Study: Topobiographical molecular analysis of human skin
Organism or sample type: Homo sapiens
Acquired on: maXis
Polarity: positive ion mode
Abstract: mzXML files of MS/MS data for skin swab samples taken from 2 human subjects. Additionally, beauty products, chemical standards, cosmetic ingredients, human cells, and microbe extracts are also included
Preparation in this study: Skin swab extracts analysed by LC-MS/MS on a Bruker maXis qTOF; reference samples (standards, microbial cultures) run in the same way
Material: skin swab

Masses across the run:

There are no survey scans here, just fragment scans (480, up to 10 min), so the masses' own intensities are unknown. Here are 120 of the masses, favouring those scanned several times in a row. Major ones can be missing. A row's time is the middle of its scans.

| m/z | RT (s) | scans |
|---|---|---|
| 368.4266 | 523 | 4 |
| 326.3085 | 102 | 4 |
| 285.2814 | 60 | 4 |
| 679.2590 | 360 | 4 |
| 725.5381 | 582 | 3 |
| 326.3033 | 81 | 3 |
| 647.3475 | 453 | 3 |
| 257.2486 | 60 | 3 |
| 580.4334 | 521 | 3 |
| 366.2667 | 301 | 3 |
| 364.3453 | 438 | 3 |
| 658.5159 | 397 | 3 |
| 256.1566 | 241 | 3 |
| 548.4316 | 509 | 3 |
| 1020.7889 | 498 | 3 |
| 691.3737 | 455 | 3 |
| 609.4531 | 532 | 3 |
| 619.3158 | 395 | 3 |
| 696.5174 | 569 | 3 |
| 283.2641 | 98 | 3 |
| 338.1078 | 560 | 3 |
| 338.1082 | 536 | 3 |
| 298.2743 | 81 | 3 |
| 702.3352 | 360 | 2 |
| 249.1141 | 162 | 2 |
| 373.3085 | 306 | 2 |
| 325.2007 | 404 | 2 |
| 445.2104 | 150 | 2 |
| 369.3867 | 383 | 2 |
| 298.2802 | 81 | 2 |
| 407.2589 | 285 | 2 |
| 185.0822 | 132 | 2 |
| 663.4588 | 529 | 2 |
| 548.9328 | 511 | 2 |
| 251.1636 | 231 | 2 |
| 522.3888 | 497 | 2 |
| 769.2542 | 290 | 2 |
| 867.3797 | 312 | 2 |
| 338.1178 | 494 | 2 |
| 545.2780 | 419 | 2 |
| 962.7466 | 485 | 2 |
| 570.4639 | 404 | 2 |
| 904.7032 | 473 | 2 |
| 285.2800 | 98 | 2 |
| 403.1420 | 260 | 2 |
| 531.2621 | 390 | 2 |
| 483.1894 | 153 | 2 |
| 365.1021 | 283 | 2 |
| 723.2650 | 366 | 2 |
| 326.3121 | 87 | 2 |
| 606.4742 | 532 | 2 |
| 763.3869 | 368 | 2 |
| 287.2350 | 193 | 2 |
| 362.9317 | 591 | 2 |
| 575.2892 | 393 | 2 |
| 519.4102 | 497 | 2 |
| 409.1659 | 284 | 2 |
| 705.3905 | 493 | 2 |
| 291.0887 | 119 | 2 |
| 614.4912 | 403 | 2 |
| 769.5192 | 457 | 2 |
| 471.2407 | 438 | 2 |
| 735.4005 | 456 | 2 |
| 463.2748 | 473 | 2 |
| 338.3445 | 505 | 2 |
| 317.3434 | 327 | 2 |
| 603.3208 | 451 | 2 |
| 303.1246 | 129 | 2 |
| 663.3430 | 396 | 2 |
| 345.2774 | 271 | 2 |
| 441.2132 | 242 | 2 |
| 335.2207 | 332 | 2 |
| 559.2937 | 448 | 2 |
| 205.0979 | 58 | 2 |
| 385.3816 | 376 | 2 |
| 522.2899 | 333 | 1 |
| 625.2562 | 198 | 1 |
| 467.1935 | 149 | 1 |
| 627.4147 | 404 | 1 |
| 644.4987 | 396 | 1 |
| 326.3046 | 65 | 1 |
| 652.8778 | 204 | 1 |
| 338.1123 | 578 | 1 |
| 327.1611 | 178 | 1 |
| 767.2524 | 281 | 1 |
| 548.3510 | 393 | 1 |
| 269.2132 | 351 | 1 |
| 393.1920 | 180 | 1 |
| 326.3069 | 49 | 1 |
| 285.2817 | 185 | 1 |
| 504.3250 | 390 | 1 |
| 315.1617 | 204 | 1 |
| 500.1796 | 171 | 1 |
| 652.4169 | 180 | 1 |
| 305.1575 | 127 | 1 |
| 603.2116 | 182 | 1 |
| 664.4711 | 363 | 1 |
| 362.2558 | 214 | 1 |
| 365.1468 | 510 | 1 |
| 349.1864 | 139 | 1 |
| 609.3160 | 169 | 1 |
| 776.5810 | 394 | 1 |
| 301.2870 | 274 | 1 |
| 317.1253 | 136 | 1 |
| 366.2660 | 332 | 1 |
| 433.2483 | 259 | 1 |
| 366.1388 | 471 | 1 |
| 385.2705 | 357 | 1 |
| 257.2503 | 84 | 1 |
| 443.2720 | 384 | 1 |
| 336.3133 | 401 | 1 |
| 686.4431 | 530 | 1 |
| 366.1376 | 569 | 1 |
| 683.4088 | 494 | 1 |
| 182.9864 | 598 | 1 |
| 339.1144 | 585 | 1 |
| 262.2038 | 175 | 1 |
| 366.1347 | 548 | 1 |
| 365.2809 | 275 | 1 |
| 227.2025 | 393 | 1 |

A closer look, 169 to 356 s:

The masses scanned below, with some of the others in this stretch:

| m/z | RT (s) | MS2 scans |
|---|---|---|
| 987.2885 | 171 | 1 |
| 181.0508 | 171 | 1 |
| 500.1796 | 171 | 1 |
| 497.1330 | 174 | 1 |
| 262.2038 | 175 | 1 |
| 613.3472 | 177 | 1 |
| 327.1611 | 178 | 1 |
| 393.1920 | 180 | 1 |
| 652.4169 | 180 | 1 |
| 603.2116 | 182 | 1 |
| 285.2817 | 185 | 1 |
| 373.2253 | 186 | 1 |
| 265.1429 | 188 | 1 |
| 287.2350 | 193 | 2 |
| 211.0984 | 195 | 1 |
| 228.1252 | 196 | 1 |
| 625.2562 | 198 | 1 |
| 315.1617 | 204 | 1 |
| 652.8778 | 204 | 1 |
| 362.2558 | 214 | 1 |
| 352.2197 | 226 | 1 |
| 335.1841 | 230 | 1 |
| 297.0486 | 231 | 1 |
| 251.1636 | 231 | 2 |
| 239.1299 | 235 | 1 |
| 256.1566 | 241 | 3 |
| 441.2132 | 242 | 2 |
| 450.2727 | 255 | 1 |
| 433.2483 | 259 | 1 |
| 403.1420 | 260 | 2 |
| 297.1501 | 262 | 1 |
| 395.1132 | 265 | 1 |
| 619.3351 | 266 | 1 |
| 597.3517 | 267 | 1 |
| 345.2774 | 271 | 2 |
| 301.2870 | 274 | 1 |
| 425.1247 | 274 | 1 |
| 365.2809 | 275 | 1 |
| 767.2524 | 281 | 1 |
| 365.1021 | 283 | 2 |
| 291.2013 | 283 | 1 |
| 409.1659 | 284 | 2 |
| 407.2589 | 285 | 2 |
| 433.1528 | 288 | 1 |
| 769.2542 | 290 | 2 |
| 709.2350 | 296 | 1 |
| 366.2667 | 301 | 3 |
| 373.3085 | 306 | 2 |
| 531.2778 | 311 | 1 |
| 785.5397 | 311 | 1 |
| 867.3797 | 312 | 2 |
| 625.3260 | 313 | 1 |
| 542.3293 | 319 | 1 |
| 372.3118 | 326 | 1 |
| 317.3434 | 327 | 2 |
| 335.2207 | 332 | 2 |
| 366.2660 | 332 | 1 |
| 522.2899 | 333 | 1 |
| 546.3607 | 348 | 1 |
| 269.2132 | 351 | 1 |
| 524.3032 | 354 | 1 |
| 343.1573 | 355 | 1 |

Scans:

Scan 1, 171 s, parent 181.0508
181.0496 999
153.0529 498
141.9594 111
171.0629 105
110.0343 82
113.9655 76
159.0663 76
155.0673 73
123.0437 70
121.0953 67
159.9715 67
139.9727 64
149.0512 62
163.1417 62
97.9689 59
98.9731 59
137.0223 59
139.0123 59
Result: Ion formula probably C9H9O4+. This scan alone may not settle the call.

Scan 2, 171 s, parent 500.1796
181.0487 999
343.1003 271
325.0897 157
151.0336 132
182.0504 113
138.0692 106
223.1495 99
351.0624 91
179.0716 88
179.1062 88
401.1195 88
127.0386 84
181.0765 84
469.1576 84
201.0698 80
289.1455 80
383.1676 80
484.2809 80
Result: Ion formula probably C22H30NO12+. Confidence 0.58.
Candidates for C22H26O12 [M+NH4]+, with the chance of each: 4-Hydroxy-2-methoxyphenol 1-O-(6-O-syringoyl)glucoside, COc1cc(O)ccc1OC1OC(COC(=O)c2cc(OC)c(O)c(OC)c2)C(O)C(O)C1O: 37%; COc1cc(OC2OC(COC(=O)c3cc(OC)c(O)c(OC)c3)C(O)C(O)C2O)ccc1O: 7%; COc1ccc(OC2OC(COC(=O)c3cc(OC)c(O)c(OC)c3)C(O)C(O)C2O)c(O)c1: 3%; other: 53%
Peaks: 401.1195 C21H21O8+; 383.1676 C19H27O8+; 343.1003 C15H19O9+; 325.0897 C15H17O8+; 223.1495 C17H19+; 201.0698 C16H9+; 181.0487 C9H9O4+; 179.1062 C11H15O2+; 127.0386 C6H7O3+

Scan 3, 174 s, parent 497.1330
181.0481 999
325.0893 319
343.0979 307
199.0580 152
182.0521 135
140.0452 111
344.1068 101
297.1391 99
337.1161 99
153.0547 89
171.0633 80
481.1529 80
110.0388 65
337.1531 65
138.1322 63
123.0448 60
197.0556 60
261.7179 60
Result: Ion formula probably C22H25O13+. This scan alone may not settle the call. Confidence 0.73.
Peaks: 343.0979 C15H19O9+; 325.0893 C15H17O8+; 199.0580 C9H11O5+; 181.0481 C9H9O4+; 171.0633 C8H11O4+; 153.0547 C8H9O3+; 123.0448 C7H7O2+

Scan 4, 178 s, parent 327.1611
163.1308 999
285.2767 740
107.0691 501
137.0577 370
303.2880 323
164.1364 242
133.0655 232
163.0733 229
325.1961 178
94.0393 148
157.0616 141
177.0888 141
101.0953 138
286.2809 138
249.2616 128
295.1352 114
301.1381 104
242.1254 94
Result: Ion formula probably C20H23O4+. This scan alone may not settle the call. Some main peaks are unassigned, so the spectrum may be mixed.

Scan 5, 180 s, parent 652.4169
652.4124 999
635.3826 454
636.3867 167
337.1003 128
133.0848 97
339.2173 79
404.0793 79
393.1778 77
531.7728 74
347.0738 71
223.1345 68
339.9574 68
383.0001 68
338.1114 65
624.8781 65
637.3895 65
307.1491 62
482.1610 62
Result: Ion formula probably C28H62NO15+. This scan alone may not settle the call.

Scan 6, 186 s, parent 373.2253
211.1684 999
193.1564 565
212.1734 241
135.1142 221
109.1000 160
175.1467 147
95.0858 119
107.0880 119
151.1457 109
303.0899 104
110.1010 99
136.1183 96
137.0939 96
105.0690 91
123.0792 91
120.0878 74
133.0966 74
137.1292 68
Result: Likely formula C19H32O7 ([M+H]+, ion C19H33O7+). Confidence 0.80. Class: Fatty Acyls.
Peaks: 211.1684 C13H23O2+; 193.1564 C13H21O+; 175.1467 C13H19+; 151.1457 C11H19+; 137.0939 C9H13O+; 135.1142 C10H15+; 123.0792 C8H11O+; 109.1000 C8H13+; 105.0690 C8H9+; 95.0858 C7H11+

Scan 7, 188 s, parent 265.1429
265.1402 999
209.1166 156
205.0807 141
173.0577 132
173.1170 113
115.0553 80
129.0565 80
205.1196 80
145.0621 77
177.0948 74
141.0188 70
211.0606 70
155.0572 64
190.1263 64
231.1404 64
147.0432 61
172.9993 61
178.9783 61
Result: Ion formula probably C15H21O4+.

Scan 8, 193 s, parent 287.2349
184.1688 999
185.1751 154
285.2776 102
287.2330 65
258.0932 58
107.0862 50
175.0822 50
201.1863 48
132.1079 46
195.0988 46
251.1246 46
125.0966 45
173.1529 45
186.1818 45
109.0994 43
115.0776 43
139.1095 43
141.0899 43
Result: Ion formula probably C15H31N2O3+. This scan alone may not settle the call. Confidence 0.70.
Candidates for C15H30N2O3 [M+H]+, with the chance of each: carboxymethyl-dimethyl-[3-(octanoylamino)propyl]azanium, CCCCCCCC(=O)NCCC[N+](C)(C)CC(=O)[O-]: 29%; other: 71%
Peaks: 287.2330 C15H31N2O3+ (precursor); 184.1688 C11H22NO+; 173.1529 C10H21O2+; 141.0899 C8H13O2+; 139.1095 C9H15O+; 125.0966 C8H13O+; 109.0994 C8H13+; 107.0862 C8H11+

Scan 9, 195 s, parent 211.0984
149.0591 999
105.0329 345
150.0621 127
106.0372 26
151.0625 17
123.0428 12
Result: Tentatively 2-(2-Hydroxyethoxy)ethyl benzoate, O=C(OCCOCCO)c1ccccc1 (C11H14O4, [M+H]+). Confidence 0.57.
Candidates for C11H14O4 [M+H]+, with the chance of each: 2-(2-Hydroxyethoxy)ethyl benzoate, O=C(OCCOCCO)c1ccccc1: 57%; 2-(1-hydroxyethoxy)ethyl benzoate, CC(O)OCCOC(=O)c1ccccc1: 4%; other: 39%
Peaks: 149.0591 C9H9O2+ loss of C2H6O2; 105.0329 C7H5O+

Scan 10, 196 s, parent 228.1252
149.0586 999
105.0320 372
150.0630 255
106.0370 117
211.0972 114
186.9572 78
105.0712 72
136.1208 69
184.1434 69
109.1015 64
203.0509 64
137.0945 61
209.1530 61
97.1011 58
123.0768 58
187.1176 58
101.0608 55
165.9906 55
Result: Comes out with scan 9, and the two masses fit one molecule, C11H14O4, as [M+H]+ there and [M+NH4]+ here. [M+NH4]+ of C11H14O4, probably 2-(2-Hydroxyethoxy)ethyl benzoate, O=C(OCCOCCO)c1ccccc1. Confidence 0.79. Class: Benzene and substituted derivatives.
Candidates for C11H14O4 [M+NH4]+, with the chance of each: 2-(2-Hydroxyethoxy)ethyl benzoate, O=C(OCCOCCO)c1ccccc1: 79%; other: 21%
Peaks: 211.0972 C11H15O4+ loss of NH3; 149.0586 C9H9O2+ (piece *CCOC(=O)c1ccccc1); 137.0945 C9H13O+ loss of C2H5NO3; 109.1015 C8H13+; 105.0320 C7H5O+ benzoyl; 101.0608 C5H9O2+; 97.1011 C7H13+

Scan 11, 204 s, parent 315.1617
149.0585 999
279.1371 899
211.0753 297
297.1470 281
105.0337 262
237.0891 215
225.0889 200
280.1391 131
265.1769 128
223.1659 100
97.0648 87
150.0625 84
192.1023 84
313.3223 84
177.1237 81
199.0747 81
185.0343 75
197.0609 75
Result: Ion formula probably C19H23O4+. Confidence 0.79.
Peaks: 297.1470 C19H21O3+ loss of H2O; 279.1371 C19H19O2+ loss of 2 H2O; 237.0891 C16H13O2+; 225.0889 C15H13O2+ loss of C4H10O2; 211.0753 C14H11O2+; 199.0747 C13H11O2+; 197.0609 C13H9O2+; 149.0585 C9H9O2+; 105.0337 C7H5O+; 97.0648 C6H9O+

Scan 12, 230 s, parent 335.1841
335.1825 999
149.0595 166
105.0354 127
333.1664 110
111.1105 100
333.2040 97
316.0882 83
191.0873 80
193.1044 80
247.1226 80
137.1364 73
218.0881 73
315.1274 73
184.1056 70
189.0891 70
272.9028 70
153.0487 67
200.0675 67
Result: Ion formula probably C17H28NaO5+. This ion alone may not settle the call.

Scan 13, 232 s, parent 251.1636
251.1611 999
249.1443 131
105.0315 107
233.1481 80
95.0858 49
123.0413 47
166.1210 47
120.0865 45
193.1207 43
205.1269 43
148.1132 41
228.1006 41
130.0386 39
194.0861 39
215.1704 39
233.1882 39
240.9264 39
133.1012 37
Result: Ion formula probably C15H23O3+. This scan alone may not settle the call.

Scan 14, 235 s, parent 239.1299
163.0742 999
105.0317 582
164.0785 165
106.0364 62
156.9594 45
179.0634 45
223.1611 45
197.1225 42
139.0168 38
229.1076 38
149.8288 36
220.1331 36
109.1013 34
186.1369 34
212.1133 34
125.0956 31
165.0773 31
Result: Ion formula probably C13H19O4+. This scan alone may not settle the call. Confidence 0.64.
Candidates for C13H18O4 [M+H]+, with the chance of each: 1-(2-hydroxypropoxy)propan-2-yl benzoate, CC(O)COCC(C)OC(=O)c1ccccc1: 10%; 1-(1-hydroxypropan-2-yloxy)propan-2-yl benzoate, CC(CO)OCC(C)OC(=O)c1ccccc1: 5%; 2-(2-hydroxypropoxy)propyl benzoate, CC(O)COC(C)COC(=O)c1ccccc1: 5%; 3-(3-hydroxypropoxy)propyl benzoate, O=C(OCCCOCCCO)c1ccccc1: 3%; other: 77%
Peaks: 163.0742 C10H11O2+ loss of C3H8O2; 105.0317 C7H5O+

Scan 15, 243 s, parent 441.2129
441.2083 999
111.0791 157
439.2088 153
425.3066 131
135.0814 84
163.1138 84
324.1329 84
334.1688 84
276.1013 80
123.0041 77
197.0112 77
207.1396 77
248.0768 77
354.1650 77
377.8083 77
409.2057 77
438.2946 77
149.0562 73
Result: Ion formula probably C20H34NaO9+. This ion alone may not settle the call.

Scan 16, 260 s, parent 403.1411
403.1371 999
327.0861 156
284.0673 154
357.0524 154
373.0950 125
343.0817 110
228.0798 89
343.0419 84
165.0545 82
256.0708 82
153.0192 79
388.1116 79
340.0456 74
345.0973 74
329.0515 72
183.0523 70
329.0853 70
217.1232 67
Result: Ion formula probably C21H23O8+. This scan alone may not settle the call.

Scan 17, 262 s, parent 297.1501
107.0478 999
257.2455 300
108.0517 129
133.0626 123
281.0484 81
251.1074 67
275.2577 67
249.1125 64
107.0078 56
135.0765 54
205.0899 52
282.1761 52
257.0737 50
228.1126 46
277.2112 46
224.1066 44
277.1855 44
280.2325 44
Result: Likely formula C19H20O3 ([M+H]+, ion C19H21O3+). Confidence 0.82.
Candidates for C19H20O3 [M+H]+, with the chance of each: Platyphyllenone, O=C(C=CCCc1ccc(O)cc1)CCc1ccc(O)cc1: 21%; other: 79%
Peaks: 251.1074 C17H15O2+ loss of C2H6O; 133.0626 C9H9O+; 107.0478 C7H7O+

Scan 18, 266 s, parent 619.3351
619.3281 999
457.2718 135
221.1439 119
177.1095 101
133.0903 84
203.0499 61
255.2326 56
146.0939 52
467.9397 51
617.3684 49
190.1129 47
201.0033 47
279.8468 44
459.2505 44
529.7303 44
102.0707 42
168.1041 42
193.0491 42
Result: Ion formula probably C28H52NaO13+. This ion alone may not settle the call.

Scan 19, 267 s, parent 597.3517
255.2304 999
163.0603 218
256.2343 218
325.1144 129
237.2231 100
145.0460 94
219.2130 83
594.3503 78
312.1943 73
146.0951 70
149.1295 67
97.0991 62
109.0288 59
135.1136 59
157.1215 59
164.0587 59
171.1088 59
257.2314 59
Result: Ion formula probably C28H53O13+. This scan alone may not settle the call. Confidence 0.72.
Peaks: 325.1144 C12H21O10+; 255.2304 C16H31O2+; 163.0603 C6H11O5+; 157.1215 C9H17O2+; 109.0288 C6H5O2+; 97.0991 C7H13+

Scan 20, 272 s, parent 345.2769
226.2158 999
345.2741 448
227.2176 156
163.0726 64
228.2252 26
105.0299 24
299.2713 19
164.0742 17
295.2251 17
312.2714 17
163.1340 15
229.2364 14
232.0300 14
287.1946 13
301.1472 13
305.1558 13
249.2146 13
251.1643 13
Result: [M+H]+ of C18H36N2O4; a weak lead is CCCCCCCCCCCC(=O)NCCN(CCO)CC(=O)O or something close to it. Confidence 0.67. Class: Carboxylic acids and derivatives.
Peaks: 345.2741 C18H37N2O4+ (precursor); 226.2158 C14H28NO+; 163.0726 C10H11O2+

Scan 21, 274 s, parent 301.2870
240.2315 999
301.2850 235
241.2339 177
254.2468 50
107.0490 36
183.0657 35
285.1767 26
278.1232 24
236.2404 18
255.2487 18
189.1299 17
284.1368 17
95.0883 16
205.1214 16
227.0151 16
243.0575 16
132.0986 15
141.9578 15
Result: Likely formula C17H36N2O2 ([M+H]+, ion C17H37N2O2+). This scan alone may not settle the call. Confidence 0.73.
Candidates for C17H36N2O2 [M+H]+, with the chance of each: lauramidopropyl dimethylamine oxide, CCCCCCCCCCCC(=O)NCCC[N+](C)(C)[O-]: 36%; other: 64%
Peaks: 301.2850 C17H37N2O2+ (precursor); 254.2468 C16H32NO+ loss of CH5NO; 240.2315 C15H30NO+ loss of C2H7NO

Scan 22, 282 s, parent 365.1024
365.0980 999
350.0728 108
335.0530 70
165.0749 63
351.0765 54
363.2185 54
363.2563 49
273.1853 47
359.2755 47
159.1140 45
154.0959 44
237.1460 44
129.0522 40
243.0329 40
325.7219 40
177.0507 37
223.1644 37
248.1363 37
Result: Ion formula probably C19H18NaO6+.

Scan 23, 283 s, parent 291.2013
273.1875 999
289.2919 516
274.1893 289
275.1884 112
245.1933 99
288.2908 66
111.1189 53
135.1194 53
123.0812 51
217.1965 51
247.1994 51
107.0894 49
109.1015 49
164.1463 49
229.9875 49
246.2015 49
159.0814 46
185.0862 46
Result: Ion formula probably C15H31O3S+. This scan alone may not settle the call. Confidence 0.71.
Peaks: 273.1875 C15H29O2S+ loss of H2O; 245.1933 C14H29OS+ loss of CH2O2; 217.1965 C13H29S+ loss of C2H2O3; 123.0812 C8H11O+; 109.1015 C8H13+

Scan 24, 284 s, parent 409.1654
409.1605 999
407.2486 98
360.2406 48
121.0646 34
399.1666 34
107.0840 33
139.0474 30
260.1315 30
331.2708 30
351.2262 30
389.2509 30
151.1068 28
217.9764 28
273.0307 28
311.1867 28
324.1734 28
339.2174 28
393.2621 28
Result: Ion formula probably C22H26NaO6+. This ion alone may not settle the call.

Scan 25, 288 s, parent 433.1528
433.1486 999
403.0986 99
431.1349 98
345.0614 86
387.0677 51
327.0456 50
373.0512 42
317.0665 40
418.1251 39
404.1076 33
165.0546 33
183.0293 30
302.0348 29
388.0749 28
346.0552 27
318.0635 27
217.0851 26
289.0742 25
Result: Ion formula probably C22H25O9+.

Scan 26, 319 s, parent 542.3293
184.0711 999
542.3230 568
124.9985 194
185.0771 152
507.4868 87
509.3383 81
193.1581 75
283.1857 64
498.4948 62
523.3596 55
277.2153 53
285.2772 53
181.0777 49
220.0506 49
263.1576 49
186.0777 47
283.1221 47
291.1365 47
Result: Tentatively the lipid LPC 20:5 (C28H48NO7P, [M+H]+). Confidence 0.58.
Peaks: 542.3230 C28H49NO7P+ (precursor); 285.2772 C18H37O2+; 283.1857 C16H27O4+; 277.2153 C18H29O2+; 193.1581 C13H21O+; 184.0711 C5H15NO4P+; 124.9985 C2H6O4P+

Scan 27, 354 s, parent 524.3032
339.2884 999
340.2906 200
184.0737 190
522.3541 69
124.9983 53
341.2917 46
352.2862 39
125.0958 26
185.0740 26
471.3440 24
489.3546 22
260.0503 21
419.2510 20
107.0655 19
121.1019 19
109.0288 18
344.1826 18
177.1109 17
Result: Likely formula C24H46NO9P ([M+H]+, ion C24H47NO9P+). Confidence 0.82. Class: Glycerophospholipids.
Peaks: 339.2884 C21H39O3+; 124.9983 C2H6O4P+

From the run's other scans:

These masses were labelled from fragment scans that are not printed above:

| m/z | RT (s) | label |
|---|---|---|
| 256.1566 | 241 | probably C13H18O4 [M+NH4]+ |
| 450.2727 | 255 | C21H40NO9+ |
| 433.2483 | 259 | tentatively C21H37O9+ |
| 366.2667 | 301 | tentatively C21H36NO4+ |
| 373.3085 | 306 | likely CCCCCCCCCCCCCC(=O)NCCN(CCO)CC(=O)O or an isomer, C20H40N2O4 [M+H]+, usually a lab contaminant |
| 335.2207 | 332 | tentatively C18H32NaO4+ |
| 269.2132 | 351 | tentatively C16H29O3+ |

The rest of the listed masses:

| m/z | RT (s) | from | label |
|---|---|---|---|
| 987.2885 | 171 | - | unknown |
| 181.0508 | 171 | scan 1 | tentatively C9H9O4+ |
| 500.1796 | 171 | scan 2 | tentatively C22H30NO12+ |
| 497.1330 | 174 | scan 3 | tentatively C22H25O13+ |
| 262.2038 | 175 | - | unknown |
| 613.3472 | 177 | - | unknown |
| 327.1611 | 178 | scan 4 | tentatively C20H23O4+ (the spectrum may be mixed) |
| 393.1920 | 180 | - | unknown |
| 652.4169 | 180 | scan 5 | tentatively C28H62NO15+ |
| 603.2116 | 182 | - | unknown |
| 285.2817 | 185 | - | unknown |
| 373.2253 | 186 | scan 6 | probably C19H32O7 [M+H]+ |
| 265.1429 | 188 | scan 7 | tentatively C15H21O4+ |
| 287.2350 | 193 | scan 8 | tentatively C15H31N2O3+ |
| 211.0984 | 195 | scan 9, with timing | probably [M+H]+ of the molecule that gives 228.1252 (likely 2-(2-Hydroxyethoxy)ethyl benzoate), usually a lab contaminant |
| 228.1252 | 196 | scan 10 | likely 2-(2-Hydroxyethoxy)ethyl benzoate, C11H14O4 [M+NH4]+, usually a lab contaminant |
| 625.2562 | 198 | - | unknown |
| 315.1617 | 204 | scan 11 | tentatively C19H23O4+ |
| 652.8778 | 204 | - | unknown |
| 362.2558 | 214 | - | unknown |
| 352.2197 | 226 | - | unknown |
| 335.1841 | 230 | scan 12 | tentatively C17H28NaO5+ |
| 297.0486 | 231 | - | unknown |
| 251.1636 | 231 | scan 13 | tentatively C15H23O3+ |
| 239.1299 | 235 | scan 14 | tentatively C13H19O4+ |
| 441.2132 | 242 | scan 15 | tentatively C20H34NaO9+ |
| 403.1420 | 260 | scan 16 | tentatively C21H23O8+ |
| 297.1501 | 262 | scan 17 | probably C19H20O3 [M+H]+ |
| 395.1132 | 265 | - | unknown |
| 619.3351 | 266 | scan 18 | tentatively C28H52NaO13+ |
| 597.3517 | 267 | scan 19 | tentatively C28H53O13+ |
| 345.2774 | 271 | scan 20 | tentatively CCCCCCCCCCCC(=O)NCCN(CCO)CC(=O)O or an isomer, C18H36N2O4 [M+H]+, usually a lab contaminant |
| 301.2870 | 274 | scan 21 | probably C17H36N2O2 [M+H]+ |
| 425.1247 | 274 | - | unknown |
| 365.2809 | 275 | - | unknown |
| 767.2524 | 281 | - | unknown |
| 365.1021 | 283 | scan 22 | tentatively C19H18NaO6+ |
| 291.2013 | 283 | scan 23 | tentatively C15H31O3S+ |
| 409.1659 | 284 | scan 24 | tentatively C22H26NaO6+ |
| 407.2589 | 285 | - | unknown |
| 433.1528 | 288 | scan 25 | tentatively C22H25O9+ |
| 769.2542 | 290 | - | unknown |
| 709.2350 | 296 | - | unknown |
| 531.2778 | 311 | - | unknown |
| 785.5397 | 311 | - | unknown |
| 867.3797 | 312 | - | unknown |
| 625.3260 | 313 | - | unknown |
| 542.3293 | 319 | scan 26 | tentatively LPC 20:5, C28H48NO7P [M+H]+ |
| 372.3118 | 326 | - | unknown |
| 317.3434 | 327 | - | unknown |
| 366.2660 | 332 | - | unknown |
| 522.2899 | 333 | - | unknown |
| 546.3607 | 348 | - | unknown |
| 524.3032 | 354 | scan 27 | probably C24H46NO9P [M+H]+ |
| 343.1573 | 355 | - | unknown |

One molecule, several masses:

- At 196 s, 2 masses probably come from one molecule, likely 2-(2-Hydroxyethoxy)ethyl benzoate (C11H14O4), usually a lab contaminant: 228.1252 [M+NH4]+ and 211.0984 [M+H]+.